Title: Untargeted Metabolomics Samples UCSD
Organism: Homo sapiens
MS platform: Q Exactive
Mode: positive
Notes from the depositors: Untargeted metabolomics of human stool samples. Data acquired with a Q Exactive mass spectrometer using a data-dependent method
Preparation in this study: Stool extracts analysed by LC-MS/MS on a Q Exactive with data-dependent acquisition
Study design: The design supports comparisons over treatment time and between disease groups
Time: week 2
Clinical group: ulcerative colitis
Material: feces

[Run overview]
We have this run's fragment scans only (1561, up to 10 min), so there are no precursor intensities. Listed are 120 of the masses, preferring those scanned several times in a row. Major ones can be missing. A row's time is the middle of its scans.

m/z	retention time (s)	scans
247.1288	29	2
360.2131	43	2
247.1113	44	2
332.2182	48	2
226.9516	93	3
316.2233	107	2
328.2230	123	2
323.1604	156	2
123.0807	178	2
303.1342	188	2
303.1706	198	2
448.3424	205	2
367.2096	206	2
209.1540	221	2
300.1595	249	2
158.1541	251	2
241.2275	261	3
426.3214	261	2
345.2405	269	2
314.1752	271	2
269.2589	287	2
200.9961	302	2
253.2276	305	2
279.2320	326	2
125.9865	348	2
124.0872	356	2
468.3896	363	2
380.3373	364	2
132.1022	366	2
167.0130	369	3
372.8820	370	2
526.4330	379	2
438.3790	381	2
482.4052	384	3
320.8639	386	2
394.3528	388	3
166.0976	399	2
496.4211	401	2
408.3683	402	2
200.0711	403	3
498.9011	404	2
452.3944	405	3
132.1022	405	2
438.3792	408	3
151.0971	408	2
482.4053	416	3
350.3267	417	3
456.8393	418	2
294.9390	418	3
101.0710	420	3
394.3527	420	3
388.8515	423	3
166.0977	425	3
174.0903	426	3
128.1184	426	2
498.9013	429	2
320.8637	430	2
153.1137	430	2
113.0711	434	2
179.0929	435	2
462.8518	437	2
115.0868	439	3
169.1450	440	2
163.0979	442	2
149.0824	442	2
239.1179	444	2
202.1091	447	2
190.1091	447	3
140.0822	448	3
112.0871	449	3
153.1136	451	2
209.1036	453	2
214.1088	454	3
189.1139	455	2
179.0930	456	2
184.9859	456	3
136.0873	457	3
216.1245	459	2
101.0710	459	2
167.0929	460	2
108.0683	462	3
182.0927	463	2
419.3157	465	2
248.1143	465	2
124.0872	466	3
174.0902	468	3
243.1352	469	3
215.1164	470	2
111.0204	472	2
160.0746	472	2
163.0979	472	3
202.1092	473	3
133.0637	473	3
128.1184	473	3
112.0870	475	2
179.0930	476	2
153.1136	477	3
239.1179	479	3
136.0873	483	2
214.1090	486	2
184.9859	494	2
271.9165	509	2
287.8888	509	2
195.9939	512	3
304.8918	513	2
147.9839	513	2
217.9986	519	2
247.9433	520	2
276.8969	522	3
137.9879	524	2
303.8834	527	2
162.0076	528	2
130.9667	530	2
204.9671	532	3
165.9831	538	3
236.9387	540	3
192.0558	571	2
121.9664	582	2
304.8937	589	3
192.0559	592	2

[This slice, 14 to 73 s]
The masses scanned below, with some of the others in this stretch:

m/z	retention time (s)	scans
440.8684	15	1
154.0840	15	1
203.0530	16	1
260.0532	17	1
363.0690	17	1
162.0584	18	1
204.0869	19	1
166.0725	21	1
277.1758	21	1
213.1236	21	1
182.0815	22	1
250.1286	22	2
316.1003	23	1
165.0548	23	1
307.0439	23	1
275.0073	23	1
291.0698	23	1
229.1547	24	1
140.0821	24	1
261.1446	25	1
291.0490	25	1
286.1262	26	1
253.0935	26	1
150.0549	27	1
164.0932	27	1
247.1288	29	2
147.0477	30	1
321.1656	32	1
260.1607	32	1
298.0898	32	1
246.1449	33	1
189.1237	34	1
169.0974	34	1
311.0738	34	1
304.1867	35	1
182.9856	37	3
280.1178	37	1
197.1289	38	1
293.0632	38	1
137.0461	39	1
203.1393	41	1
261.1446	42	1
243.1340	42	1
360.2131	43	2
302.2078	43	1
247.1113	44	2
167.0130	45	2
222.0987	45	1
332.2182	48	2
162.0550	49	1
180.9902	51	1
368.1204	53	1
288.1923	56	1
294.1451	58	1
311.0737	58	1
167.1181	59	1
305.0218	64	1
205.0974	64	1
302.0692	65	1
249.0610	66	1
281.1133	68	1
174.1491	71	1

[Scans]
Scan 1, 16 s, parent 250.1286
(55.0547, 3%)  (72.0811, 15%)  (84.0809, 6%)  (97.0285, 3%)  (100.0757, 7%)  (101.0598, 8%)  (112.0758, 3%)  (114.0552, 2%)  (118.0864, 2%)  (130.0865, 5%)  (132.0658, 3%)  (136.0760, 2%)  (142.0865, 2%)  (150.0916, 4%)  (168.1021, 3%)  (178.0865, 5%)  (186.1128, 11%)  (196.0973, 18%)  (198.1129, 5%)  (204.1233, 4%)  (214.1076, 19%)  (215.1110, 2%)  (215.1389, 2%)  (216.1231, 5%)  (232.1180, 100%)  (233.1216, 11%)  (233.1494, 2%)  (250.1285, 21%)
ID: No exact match. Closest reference: a known compound, CC(CO)NC(C=O)C(O)C(O)C(O)CO ([M+H]+ 238.1285), shifted by +12.0000 (+C). Formula C10H19NO6, [M+H]+. Treat the relationship as a lead only.
Annotated peaks:
- 250.1285 C10H20NO6+ precursor
- 232.1180 C10H18NO5+ (H2O lost)
- 214.1076 C10H16NO4+ (2 H2O lost)
- 196.0973 C10H14NO3+ (3 H2O lost)
- 186.1128 C9H16NO3+ (CH2O2 + H2O lost)
- 178.0865 C10H12NO2+
- 168.1021 C9H14NO2+
- 150.0916 C9H12NO+
- 142.0865 C7H12NO2+
- 136.0760 C8H10NO+
- 130.0865 C6H12NO2+
- 118.0864 C5H12NO2+
- 114.0552 C5H8NO2+
- 112.0758 C6H10NO+
- 100.0757 C5H10NO+
- 97.0285 C5H5O2+
- 84.0809 C5H10N+

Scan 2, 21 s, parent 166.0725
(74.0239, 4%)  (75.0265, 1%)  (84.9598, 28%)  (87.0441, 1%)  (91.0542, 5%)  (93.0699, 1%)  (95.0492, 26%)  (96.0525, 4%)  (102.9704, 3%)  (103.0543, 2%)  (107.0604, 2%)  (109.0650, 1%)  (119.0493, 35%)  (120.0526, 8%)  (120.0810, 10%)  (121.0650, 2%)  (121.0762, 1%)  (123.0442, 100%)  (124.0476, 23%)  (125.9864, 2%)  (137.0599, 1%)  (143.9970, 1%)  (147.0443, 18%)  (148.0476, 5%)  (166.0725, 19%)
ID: Ion formula probably C6H8N5O+.

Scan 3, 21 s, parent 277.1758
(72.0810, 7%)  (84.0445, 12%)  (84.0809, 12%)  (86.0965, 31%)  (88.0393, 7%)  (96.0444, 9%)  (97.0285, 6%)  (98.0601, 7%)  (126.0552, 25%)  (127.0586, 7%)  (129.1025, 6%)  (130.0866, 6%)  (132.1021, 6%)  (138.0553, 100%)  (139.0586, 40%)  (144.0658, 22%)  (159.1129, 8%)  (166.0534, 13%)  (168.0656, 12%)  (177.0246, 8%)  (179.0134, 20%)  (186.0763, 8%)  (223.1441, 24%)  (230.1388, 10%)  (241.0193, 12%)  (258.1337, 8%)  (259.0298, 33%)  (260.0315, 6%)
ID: C12H25N2O5+; most likely C12H24N2O5 as [M+H]+. No structure assigned. This scan alone may not settle the call.
Candidates for C12H24N2O5 [M+H]+, with the chance of each:
- CC(=O)NCCCCCNCC(=O)C(O)C(O)CO (in silico): 0.10
- none of these: 0.90
Annotated peaks:
- 230.1388 C11H20NO4+ (CH5NO lost)
- 223.1441 C12H19N2O2+ (3 H2O lost)
- 159.1129 C7H15N2O2+
- 144.0658 C6H10NO3+
- 138.0553 C7H8NO2+
- 132.1021 C6H14NO2+
- 130.0866 C6H12NO2+
- 129.1025 C6H13N2O+
- 126.0552 C6H8NO2+
- 98.0601 C5H8NO+
- 97.0285 C5H5O2+
- 96.0444 C5H6NO+
- 88.0393 C3H6NO2+
- 86.0965 C5H12N+
- 84.0809 C5H10N+
- 84.0445 C4H6NO+
- 72.0810 C4H10N+

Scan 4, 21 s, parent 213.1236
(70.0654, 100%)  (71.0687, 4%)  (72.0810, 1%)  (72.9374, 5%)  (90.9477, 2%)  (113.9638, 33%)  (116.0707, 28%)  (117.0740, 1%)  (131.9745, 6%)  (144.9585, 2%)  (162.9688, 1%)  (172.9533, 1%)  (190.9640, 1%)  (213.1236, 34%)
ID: C10H17N2O3+; most likely C10H16N2O3 as [M+H]+. No structure assigned. Class: Carboxylic acids and derivatives. This scan alone may not settle the call.
Candidates for C10H16N2O3 [M+H]+, with the chance of each:
- Pro-Pro, O=C(O)C1CCCN1C(=O)C1CCCN1: 0.29
- 1-(2-aminopent-4-enoyl)pyrrolidine-2-carboxylic acid, C=CCC(N)C(=O)N1CCCC1C(=O)O: 0.03
- none of these: 0.68
Annotated peaks:
- 213.1236 C10H17N2O3+ precursor
- 116.0707 C5H10NO2+ (C5H7NO lost)
- 70.0654 C4H8N+

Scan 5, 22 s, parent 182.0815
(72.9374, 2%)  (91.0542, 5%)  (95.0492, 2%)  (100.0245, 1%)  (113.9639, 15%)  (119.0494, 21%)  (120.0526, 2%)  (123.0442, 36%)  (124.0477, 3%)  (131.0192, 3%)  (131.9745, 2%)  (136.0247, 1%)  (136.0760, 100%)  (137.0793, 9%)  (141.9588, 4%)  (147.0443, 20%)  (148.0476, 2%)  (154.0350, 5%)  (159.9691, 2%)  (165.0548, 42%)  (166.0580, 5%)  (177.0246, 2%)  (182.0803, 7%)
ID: C9H11NO3, seen as [M+H]+. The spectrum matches Tyrosine, NC(Cc1ccc(O)cc1)C(=O)O (MSI level 2).
Annotated peaks:
- 182.0803 C9H12NO3+ precursor
- 165.0548 C9H9O3+ (NH3 lost)
- 147.0443 C9H7O2+ (H2O + NH3 lost)
- 136.0760 C8H10NO+ (CH2O2 lost)
- 123.0442 C7H7O2+ (C2H5NO lost)
- 119.0494 C8H7O+ (CH5NO2 lost)
- 95.0492 C6H7O+ (C3H5NO2 lost)
- 91.0542 C7H7+ (C2H5NO3 lost)

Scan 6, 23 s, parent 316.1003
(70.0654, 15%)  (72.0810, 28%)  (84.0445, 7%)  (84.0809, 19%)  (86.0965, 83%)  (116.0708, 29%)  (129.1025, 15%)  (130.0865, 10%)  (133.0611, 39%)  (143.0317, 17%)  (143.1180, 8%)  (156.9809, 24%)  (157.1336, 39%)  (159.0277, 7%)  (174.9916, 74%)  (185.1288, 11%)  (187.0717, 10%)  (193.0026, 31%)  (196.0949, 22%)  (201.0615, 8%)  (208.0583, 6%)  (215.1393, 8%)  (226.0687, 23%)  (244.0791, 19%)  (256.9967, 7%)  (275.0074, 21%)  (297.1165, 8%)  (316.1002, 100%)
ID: Ion formula probably C11H19NNaO8+.

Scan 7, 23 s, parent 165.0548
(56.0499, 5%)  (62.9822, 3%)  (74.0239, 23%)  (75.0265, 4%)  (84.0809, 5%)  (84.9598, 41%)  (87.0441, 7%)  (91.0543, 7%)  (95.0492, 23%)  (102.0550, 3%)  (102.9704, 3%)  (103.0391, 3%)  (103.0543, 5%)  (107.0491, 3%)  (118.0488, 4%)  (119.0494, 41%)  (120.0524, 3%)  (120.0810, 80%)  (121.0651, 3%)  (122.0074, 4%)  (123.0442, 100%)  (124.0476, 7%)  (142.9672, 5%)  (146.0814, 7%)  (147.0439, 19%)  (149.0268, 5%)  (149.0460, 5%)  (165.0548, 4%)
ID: Appears at about the same time as scan 5, and the two masses fit one molecule, C9H11NO3, as [M+H]+ there and [M+H-NH3]+ here. Going by this scan only: Losses from the precursor: H2O to 147.0439, C2H2O to 123.0442, CH2O2 to 119.0494. Low-mass fragments fit 123.0442 C7H7O2+, 103.0543 C8H7+, 95.0492 C6H7O+, 91.0543 C7H7+, 87.0441 C4H7O2+.

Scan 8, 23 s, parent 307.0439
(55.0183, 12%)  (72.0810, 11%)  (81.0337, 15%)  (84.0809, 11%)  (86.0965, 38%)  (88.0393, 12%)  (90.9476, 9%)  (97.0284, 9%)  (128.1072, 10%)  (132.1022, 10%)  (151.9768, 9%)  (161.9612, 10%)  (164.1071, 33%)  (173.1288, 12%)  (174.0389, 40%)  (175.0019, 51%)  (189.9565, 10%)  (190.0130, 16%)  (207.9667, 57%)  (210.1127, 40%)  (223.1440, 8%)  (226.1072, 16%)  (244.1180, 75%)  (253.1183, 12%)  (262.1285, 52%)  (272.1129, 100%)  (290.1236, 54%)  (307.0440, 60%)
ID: Ion formula probably C10H12KN4O5+. Another ion of the same compound would help confirm this. Much of the strong signal is not assigned to this ion.

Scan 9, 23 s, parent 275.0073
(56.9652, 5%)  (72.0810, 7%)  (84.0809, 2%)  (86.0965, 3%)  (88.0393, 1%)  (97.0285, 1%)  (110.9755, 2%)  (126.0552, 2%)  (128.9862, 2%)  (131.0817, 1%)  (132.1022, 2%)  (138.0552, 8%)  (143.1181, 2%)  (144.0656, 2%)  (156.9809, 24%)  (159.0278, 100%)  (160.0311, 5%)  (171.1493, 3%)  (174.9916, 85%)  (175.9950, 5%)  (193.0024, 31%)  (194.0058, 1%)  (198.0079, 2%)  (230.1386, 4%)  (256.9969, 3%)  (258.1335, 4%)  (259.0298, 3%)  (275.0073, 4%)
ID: Likely metal adduct ion. This scan alone may not settle the call.

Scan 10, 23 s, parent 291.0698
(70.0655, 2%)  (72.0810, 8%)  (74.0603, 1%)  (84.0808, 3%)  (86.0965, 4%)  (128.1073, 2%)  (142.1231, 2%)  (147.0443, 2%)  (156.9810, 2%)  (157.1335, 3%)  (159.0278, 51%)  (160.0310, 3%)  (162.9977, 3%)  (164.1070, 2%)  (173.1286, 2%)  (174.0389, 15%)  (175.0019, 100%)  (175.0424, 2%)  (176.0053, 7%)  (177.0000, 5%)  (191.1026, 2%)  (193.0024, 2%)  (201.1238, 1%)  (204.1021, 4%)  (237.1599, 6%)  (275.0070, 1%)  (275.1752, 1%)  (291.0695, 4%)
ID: C10H12N4NaO5+; most likely C10H12N4O5 as [M+Na]+. No structure assigned. This scan alone may not settle the call.
Candidates for C10H12N4O5 [M+Na]+, with the chance of each:
- O=c1[nH]c(=O)c2ncn(C3CC(O)C(CO)O3)c2[nH]1: 0.13
- xanthosine, O=c1nc(O)c2c(ncn2C2CC(O)C(CO)O2)[nH]1: 0.04
- none of these: 0.83
Annotated peaks:
- 291.0695 C10H12N4NaO5+ precursor
- 174.0389 C4H6N4O4+•
- 159.0278 C5H4N4NaO+
- 72.0810 C4H10N+

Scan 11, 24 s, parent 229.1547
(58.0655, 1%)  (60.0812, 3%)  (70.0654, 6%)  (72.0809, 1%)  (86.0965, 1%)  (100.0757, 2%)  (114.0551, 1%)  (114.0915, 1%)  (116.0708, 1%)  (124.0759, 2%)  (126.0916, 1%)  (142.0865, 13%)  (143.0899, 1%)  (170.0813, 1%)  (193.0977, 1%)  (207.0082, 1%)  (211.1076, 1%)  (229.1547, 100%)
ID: Likely Tmap, CC(C(=O)N1CCCC1C(=O)[O-])[N+](C)(C)C (C11H21N2O3, [M]+).
Candidates for C11H20N2O3 [M]+, with the chance of each:
- Tmap, CC(C(=O)N1CCCC1C(=O)[O-])[N+](C)(C)C: 0.70
- none of these: 0.30
Annotated peaks:
- 229.1547 C11H21N2O3+ precursor
- 170.0813 C8H12NO3+ (C3H9N lost)
- 142.0865 C7H12NO2+ (C4H9NO lost)
- 126.0916 C7H12NO+
- 124.0759 C7H10NO+
- 116.0708 C5H10NO2+
- 114.0915 C6H12NO+
- 114.0551 C5H8NO2+
- 100.0757 C5H10NO+
- 86.0965 C5H12N+
- 72.0809 C4H10N+
- 70.0654 C4H8N+ pyrrolinium (proline/pyrrolidine immonium)
- 60.0812 C3H10N+ protonated trimethylamine
- 58.0655 C3H8N+

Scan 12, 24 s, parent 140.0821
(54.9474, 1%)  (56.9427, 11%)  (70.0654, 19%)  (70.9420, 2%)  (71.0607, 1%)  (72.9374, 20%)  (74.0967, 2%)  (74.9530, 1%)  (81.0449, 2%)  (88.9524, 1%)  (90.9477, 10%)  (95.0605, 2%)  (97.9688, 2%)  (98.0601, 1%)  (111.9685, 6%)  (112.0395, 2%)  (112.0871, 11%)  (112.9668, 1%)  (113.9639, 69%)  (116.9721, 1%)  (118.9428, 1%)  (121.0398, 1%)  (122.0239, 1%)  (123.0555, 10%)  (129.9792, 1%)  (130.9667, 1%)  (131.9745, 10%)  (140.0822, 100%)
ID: Ion formula probably C6H10N3O+. Possibly formed in the source.

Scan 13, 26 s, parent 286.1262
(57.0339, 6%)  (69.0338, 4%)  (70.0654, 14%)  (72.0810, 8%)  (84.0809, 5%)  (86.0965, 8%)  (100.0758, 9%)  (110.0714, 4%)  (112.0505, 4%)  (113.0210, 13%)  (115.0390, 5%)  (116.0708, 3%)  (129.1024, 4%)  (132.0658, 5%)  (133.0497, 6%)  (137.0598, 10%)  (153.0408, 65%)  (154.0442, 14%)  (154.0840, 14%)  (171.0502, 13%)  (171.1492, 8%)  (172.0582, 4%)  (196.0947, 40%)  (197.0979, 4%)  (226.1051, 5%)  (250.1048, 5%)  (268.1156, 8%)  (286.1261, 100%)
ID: Composition C11H21NNaO6+; not identified further. Another ion of the same compound would help confirm this.
Annotated peaks:
- 286.1261 C11H21NNaO6+ precursor
- 268.1156 C11H19NNaO5+ (H2O lost)
- 226.1051 C9H17NNaO4+ (C2H4O2 lost)
- 196.0947 C8H15NNaO3+ (C3H6O3 lost)
- 172.0582 C5H11NNaO4+
- 154.0840 C6H13NNaO2+
- 137.0598 C8H9O2+
- 133.0497 C5H9O4+
- 132.0658 C5H10NO3+
- 116.0708 C5H10NO2+
- 115.0390 C5H7O3+
- 113.0210 C3H6NaO3+
- 100.0758 C5H10NO+
- 86.0965 C5H12N+
- 84.0809 C5H10N+
- 72.0810 C4H10N+
- 70.0654 C4H8N+
- 69.0338 C4H5O+
- 57.0339 C3H5O+

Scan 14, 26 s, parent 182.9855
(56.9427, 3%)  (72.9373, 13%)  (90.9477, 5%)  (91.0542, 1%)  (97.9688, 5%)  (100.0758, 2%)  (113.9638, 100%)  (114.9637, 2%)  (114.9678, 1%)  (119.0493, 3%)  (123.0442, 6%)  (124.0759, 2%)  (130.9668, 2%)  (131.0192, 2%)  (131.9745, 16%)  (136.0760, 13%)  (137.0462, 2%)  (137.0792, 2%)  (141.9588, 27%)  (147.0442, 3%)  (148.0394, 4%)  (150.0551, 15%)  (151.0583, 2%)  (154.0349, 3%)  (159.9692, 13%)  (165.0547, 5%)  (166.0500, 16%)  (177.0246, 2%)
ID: Likely inorganic or metal-containing ion.

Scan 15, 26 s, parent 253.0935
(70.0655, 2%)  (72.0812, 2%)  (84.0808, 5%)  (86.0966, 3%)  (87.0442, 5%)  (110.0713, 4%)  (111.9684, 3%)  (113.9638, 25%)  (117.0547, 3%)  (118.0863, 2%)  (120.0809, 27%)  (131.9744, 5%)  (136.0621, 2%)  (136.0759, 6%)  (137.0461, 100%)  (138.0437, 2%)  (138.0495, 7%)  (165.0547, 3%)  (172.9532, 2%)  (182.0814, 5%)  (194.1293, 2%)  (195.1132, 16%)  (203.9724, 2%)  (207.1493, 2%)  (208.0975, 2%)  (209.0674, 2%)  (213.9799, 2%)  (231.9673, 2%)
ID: C10H13N4O4+; most likely C10H12N4O4 as [M+H]+. No structure assigned.
Annotated peaks:
- 182.0814 C9H12NO3+ (CHN3O lost)
- 137.0461 C5H5N4O+
- 136.0759 C8H10NO+
- 120.0809 C8H10N+
- 110.0713 C5H8N3+
- 87.0442 C4H7O2+
- 84.0808 C5H10N+

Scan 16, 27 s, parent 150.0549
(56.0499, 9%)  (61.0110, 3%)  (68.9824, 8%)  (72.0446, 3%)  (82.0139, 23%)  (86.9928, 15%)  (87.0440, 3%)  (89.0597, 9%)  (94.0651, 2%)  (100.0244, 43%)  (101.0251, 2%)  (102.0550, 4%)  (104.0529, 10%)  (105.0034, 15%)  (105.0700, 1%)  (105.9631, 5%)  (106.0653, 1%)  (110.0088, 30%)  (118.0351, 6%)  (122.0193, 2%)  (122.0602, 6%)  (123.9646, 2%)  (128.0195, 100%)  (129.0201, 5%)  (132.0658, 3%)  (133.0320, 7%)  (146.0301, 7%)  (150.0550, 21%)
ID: Ion formula probably C8H8NO2+. Possibly formed in the source. Much of the strong signal is not assigned to this ion.

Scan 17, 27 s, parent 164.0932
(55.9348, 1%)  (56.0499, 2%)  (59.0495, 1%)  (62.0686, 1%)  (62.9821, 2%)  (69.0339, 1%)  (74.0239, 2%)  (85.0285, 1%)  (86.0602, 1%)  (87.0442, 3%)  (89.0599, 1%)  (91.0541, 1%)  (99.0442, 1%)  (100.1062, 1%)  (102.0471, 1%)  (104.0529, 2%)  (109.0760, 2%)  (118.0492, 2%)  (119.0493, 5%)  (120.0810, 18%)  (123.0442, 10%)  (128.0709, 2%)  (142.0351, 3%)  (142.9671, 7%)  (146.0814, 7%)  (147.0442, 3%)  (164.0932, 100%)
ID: Ion formula probably C7H10N5+.

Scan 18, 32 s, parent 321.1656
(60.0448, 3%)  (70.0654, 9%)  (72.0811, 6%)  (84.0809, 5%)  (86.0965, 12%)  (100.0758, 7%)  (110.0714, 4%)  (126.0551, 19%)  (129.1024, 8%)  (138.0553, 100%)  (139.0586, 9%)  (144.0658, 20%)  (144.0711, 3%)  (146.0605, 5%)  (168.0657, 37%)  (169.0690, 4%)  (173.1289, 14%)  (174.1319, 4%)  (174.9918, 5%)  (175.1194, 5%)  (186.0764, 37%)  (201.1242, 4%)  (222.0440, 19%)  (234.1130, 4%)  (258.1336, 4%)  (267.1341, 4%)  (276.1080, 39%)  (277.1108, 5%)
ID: Composition C13H25N2O7+; not identified further. Class: Organooxygen compounds.
Annotated peaks:
- 276.1080 C11H18NO7+ (C2H7N lost)
- 186.0764 C8H12NO4+
- 173.1289 C8H17N2O2+
- 168.0657 C8H10NO3+
- 146.0605 C9H8NO+
- 144.0658 C6H10NO3+
- 138.0553 C7H8NO2+
- 129.1024 C6H13N2O+
- 126.0551 C6H8NO2+
- 100.0758 C5H10NO+
- 86.0965 C5H12N+
- 84.0809 C5H10N+
- 72.0811 C4H10N+
- 70.0654 C4H8N+

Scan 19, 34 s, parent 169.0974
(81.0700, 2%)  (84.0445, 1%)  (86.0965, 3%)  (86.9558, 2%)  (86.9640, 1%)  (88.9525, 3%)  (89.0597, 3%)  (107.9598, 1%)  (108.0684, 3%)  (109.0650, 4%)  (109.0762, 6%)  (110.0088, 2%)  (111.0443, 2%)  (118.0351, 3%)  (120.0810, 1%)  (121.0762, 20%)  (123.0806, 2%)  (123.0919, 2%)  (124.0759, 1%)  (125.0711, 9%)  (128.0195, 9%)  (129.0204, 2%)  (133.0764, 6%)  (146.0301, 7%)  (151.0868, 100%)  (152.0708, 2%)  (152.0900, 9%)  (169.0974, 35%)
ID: C8H13N2O2+; most likely C8H12N2O2 as [M+H]+. No structure assigned.
Candidates for C8H12N2O2 [M+H]+, with the chance of each:
- 2-[5-(2-hydroxyethyl)pyrazin-2-yl]ethanol, OCCc1cnc(CCO)cn1: 0.30
- 2-[3-(2-hydroxyethyl)pyrazin-2-yl]ethanol, OCCc1nccnc1CCO: 0.11
- none of these: 0.59
Annotated peaks:
- 169.0974 C8H13N2O2+ precursor
- 151.0868 C8H11N2O+ (H2O lost)
- 133.0764 C8H9N2+ (2 H2O lost)
- 125.0711 C6H9N2O+ (C2H4O lost)
- 121.0762 C7H9N2+ (CH4O2 lost)
- 109.0762 C6H9N2+ (C2H4O2 lost)

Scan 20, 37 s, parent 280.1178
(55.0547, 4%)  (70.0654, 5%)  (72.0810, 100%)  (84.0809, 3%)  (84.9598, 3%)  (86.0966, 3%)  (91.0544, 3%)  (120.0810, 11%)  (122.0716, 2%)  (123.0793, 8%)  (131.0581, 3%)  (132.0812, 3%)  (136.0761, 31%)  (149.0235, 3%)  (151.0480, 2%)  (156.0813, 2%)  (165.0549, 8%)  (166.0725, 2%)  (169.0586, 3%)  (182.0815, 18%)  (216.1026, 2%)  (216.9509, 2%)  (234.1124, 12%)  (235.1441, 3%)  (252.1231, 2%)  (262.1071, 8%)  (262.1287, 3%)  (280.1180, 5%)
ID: Composition C14H18NO5+; not identified further. Class: Carboxylic acids and derivatives.
Annotated peaks:
- 280.1180 C14H18NO5+ precursor
- 262.1071 C14H16NO4+ (H2O lost)
- 234.1124 C13H16NO3+ (CH2O2 lost)
- 182.0815 C9H12NO3+ (C5H6O2 lost)
- 165.0549 C9H9O3+
- 136.0761 C8H10NO+
- 120.0810 C8H10N+
- 72.0810 C4H10N+
- 70.0654 C4H8N+
- 55.0547 C4H7+

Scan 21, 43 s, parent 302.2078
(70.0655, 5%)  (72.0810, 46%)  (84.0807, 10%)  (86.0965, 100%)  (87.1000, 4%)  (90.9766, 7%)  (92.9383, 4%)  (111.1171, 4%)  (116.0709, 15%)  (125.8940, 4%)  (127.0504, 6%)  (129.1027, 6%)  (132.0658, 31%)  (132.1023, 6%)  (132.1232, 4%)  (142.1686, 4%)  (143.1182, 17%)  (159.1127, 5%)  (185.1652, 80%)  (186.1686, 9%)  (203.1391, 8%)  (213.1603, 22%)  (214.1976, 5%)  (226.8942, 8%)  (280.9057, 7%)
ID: [M+H]+ of C14H27N3O4; a weak lead is Ile-Val-Ala, CCC(C)C(N)C(=O)NC(C(=O)NC(C)C(=O)O)C(C)C or something close to it.
Candidates for C14H27N3O4 [M+H]+, with the chance of each:
- Ile-Val-Ala, CCC(C)C(N)C(=O)NC(C(=O)NC(C)C(=O)O)C(C)C: 0.12
- Val-Ile-Ala, CCC(C)C(NC(=O)C(N)C(C)C)C(=O)NC(C)C(=O)O: 0.04
- Leu-Val-Ala, CC(C)CC(N)C(=O)NC(C(=O)NC(C)C(=O)O)C(C)C: 0.03
- none of these: 0.81
Annotated peaks:
- 213.1603 C11H21N2O2+ (C3H7NO2 lost)
- 203.1391 C9H19N2O3+ (C5H9NO lost)
- 185.1652 C10H21N2O+
- 159.1127 C7H15N2O2+
- 143.1182 C7H15N2O+
- 132.1023 C6H14NO2+
- 132.0658 C5H10NO3+
- 129.1027 C6H13N2O+
- 127.0504 C5H7N2O2+
- 116.0709 C5H10NO2+
- 86.0965 C5H12N+
- 84.0807 C5H10N+
- 72.0810 C4H10N+
- 70.0655 C4H8N+

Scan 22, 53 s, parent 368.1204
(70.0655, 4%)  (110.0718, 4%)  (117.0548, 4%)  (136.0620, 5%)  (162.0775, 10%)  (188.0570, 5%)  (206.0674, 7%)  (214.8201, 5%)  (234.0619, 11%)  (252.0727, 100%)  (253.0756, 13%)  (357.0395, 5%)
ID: C14H18N5O7+; most likely C14H17N5O7 as [M+H]+. No structure assigned.
Candidates for C14H17N5O7 [M+H]+, with the chance of each:
- O=C(O)CC(Nc1ncnc2c1ncn2C1CC(O)C(CO)O1)C(=O)O (in silico): 0.21
- none of these: 0.79
Annotated peaks:
- 252.0727 C9H10N5O4+
- 206.0674 C8H8N5O2+
- 188.0570 C8H6N5O+
- 162.0775 C7H8N5+
- 136.0620 C5H6N5+
- 117.0548 C5H9O3+
- 110.0718 C5H8N3+
- 70.0655 C4H8N+

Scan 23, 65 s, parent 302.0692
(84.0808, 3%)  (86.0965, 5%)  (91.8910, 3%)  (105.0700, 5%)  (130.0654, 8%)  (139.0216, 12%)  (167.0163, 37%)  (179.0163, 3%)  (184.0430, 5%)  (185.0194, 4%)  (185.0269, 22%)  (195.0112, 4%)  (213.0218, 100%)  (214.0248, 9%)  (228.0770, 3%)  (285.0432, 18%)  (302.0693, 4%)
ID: Composition C12H16NO6S+; not identified further.
Annotated peaks:
- 302.0693 C12H16NO6S+ precursor
- 285.0432 C12H13O6S+ (NH3 lost)
- 213.0218 C9H9O4S+ (C3H7NO2 lost)
- 185.0269 C8H9O3S+
- 184.0430 C8H10NO2S+
- 167.0163 C8H7O2S+
- 139.0216 C7H7OS+
- 130.0654 C9H8N+
- 105.0700 C8H9+
- 86.0965 C5H12N+

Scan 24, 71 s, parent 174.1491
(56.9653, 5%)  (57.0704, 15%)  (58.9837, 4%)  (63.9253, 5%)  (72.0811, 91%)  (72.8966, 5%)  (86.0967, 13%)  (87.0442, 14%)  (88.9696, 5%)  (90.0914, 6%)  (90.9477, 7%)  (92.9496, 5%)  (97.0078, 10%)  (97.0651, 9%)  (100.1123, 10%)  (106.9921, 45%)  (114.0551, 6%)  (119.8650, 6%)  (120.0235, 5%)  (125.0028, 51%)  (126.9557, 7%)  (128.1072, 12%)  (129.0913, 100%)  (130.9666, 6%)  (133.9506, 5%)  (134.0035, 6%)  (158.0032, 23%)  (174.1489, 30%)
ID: C9H20NO2+; most likely C9H19NO2 as [M+H]+. No structure assigned.
Annotated peaks:
- 174.1489 C9H20NO2+ precursor
- 129.0913 C7H13O2+ (C2H7N lost)
- 128.1072 C7H14NO+ (C2H6O lost)
- 100.1123 C6H14N+ (C3H6O2 lost)
- 97.0651 C6H9O+
- 90.0914 C4H12NO+ (C5H8O lost)
- 87.0442 C4H7O2+ (C5H13N lost)
- 86.0967 C5H12N+ (C4H8O2 lost)
- 72.0811 C4H10N+
- 57.0704 C4H9+

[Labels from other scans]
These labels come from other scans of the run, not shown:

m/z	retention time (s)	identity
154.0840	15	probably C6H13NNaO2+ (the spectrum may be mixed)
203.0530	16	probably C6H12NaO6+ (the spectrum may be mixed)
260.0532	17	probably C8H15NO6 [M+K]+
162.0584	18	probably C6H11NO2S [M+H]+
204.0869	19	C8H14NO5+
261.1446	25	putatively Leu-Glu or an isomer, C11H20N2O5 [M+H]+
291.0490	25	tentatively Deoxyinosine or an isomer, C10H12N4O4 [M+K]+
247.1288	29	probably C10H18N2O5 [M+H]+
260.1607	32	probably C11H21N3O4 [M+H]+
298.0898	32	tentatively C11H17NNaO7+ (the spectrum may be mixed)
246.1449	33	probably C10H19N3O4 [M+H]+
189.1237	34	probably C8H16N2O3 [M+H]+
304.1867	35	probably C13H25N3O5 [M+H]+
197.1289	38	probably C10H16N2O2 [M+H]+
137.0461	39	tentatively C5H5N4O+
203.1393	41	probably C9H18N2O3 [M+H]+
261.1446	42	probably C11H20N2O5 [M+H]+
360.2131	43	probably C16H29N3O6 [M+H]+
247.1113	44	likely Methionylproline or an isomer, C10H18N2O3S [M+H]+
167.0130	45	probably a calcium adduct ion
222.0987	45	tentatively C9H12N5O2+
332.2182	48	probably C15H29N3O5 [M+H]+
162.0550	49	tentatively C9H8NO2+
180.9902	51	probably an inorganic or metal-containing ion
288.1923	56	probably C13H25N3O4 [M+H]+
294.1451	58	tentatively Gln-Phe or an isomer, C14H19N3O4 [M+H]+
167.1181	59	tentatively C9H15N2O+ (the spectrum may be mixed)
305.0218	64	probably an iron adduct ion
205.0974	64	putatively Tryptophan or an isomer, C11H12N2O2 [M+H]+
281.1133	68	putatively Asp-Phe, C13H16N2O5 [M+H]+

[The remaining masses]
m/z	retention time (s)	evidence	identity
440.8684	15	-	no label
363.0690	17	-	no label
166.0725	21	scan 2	tentatively C6H8N5O+
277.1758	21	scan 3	probably C12H24N2O5 [M+H]+
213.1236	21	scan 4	probably C10H16N2O3 [M+H]+
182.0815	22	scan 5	putatively Tyrosine, C9H11NO3 [M+H]+
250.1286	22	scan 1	probably C10H19NO6 [M+H]+
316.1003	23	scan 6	tentatively C11H19NNaO8+
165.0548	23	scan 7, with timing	probably [M+H-NH3]+ of the molecule that gives 182.0815 (putatively Tyrosine)
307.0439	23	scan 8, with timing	probably [M+K]+ of the molecule that gives 291.0698 (C10H12N4O5)
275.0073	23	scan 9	probably a metal adduct ion
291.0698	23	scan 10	probably C10H12N4O5 [M+Na]+
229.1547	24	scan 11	likely Tmap, C11H21N2O3 [M]+
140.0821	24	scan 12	tentatively C6H10N3O+
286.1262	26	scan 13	probably C11H21NNaO6+
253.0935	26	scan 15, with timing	probably [M+H]+ of the molecule that gives 291.0490 (tentatively Deoxyinosine or an isomer)
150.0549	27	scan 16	tentatively C8H8NO2+ (the spectrum may be mixed)
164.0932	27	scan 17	tentatively C7H10N5+
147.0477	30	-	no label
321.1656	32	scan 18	C13H25N2O7+
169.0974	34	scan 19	probably C8H12N2O2 [M+H]+
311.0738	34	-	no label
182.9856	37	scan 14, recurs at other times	probably an inorganic or metal-containing ion (perhaps background, or a peak's tail)
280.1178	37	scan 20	C14H18NO5+
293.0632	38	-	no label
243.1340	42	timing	probably [M+H-H2O]+ of the molecule that gives 261.1446 (C11H20N2O5)
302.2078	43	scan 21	tentatively Ile-Val-Ala or an isomer, C14H27N3O4 [M+H]+
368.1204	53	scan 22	probably C14H17N5O7 [M+H]+
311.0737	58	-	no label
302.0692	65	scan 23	C12H16NO6S+
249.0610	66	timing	probably [M+2Na-H]+ of the molecule that gives 205.0974 (putatively Tryptophan or an isomer)
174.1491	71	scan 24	probably C9H19NO2 [M+H]+

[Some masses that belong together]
- At 22 s, 2 masses probably come from one molecule, putatively Tyrosine (C9H11NO3): 182.0815 [M+H]+ and 165.0548 [M+H-NH3]+.
- At 23 s, 2 masses probably come from one molecule, C10H12N4O5: 291.0698 [M+Na]+ and 307.0439 [M+K]+.
- At 25 s, 2 masses probably come from one molecule, tentatively Deoxyinosine or an isomer (C10H12N4O4): 291.0490 [M+K]+ and 253.0935 [M+H]+.
- At 42 s, 2 masses probably come from one molecule, C11H20N2O5: 261.1446 [M+H]+ and 243.1340 [M+H-H2O]+.
- At 64 s, 2 masses probably come from one molecule, putatively Tryptophan or an isomer (C11H12N2O2): 205.0974 [M+H]+ and 249.0610 [M+2Na-H]+.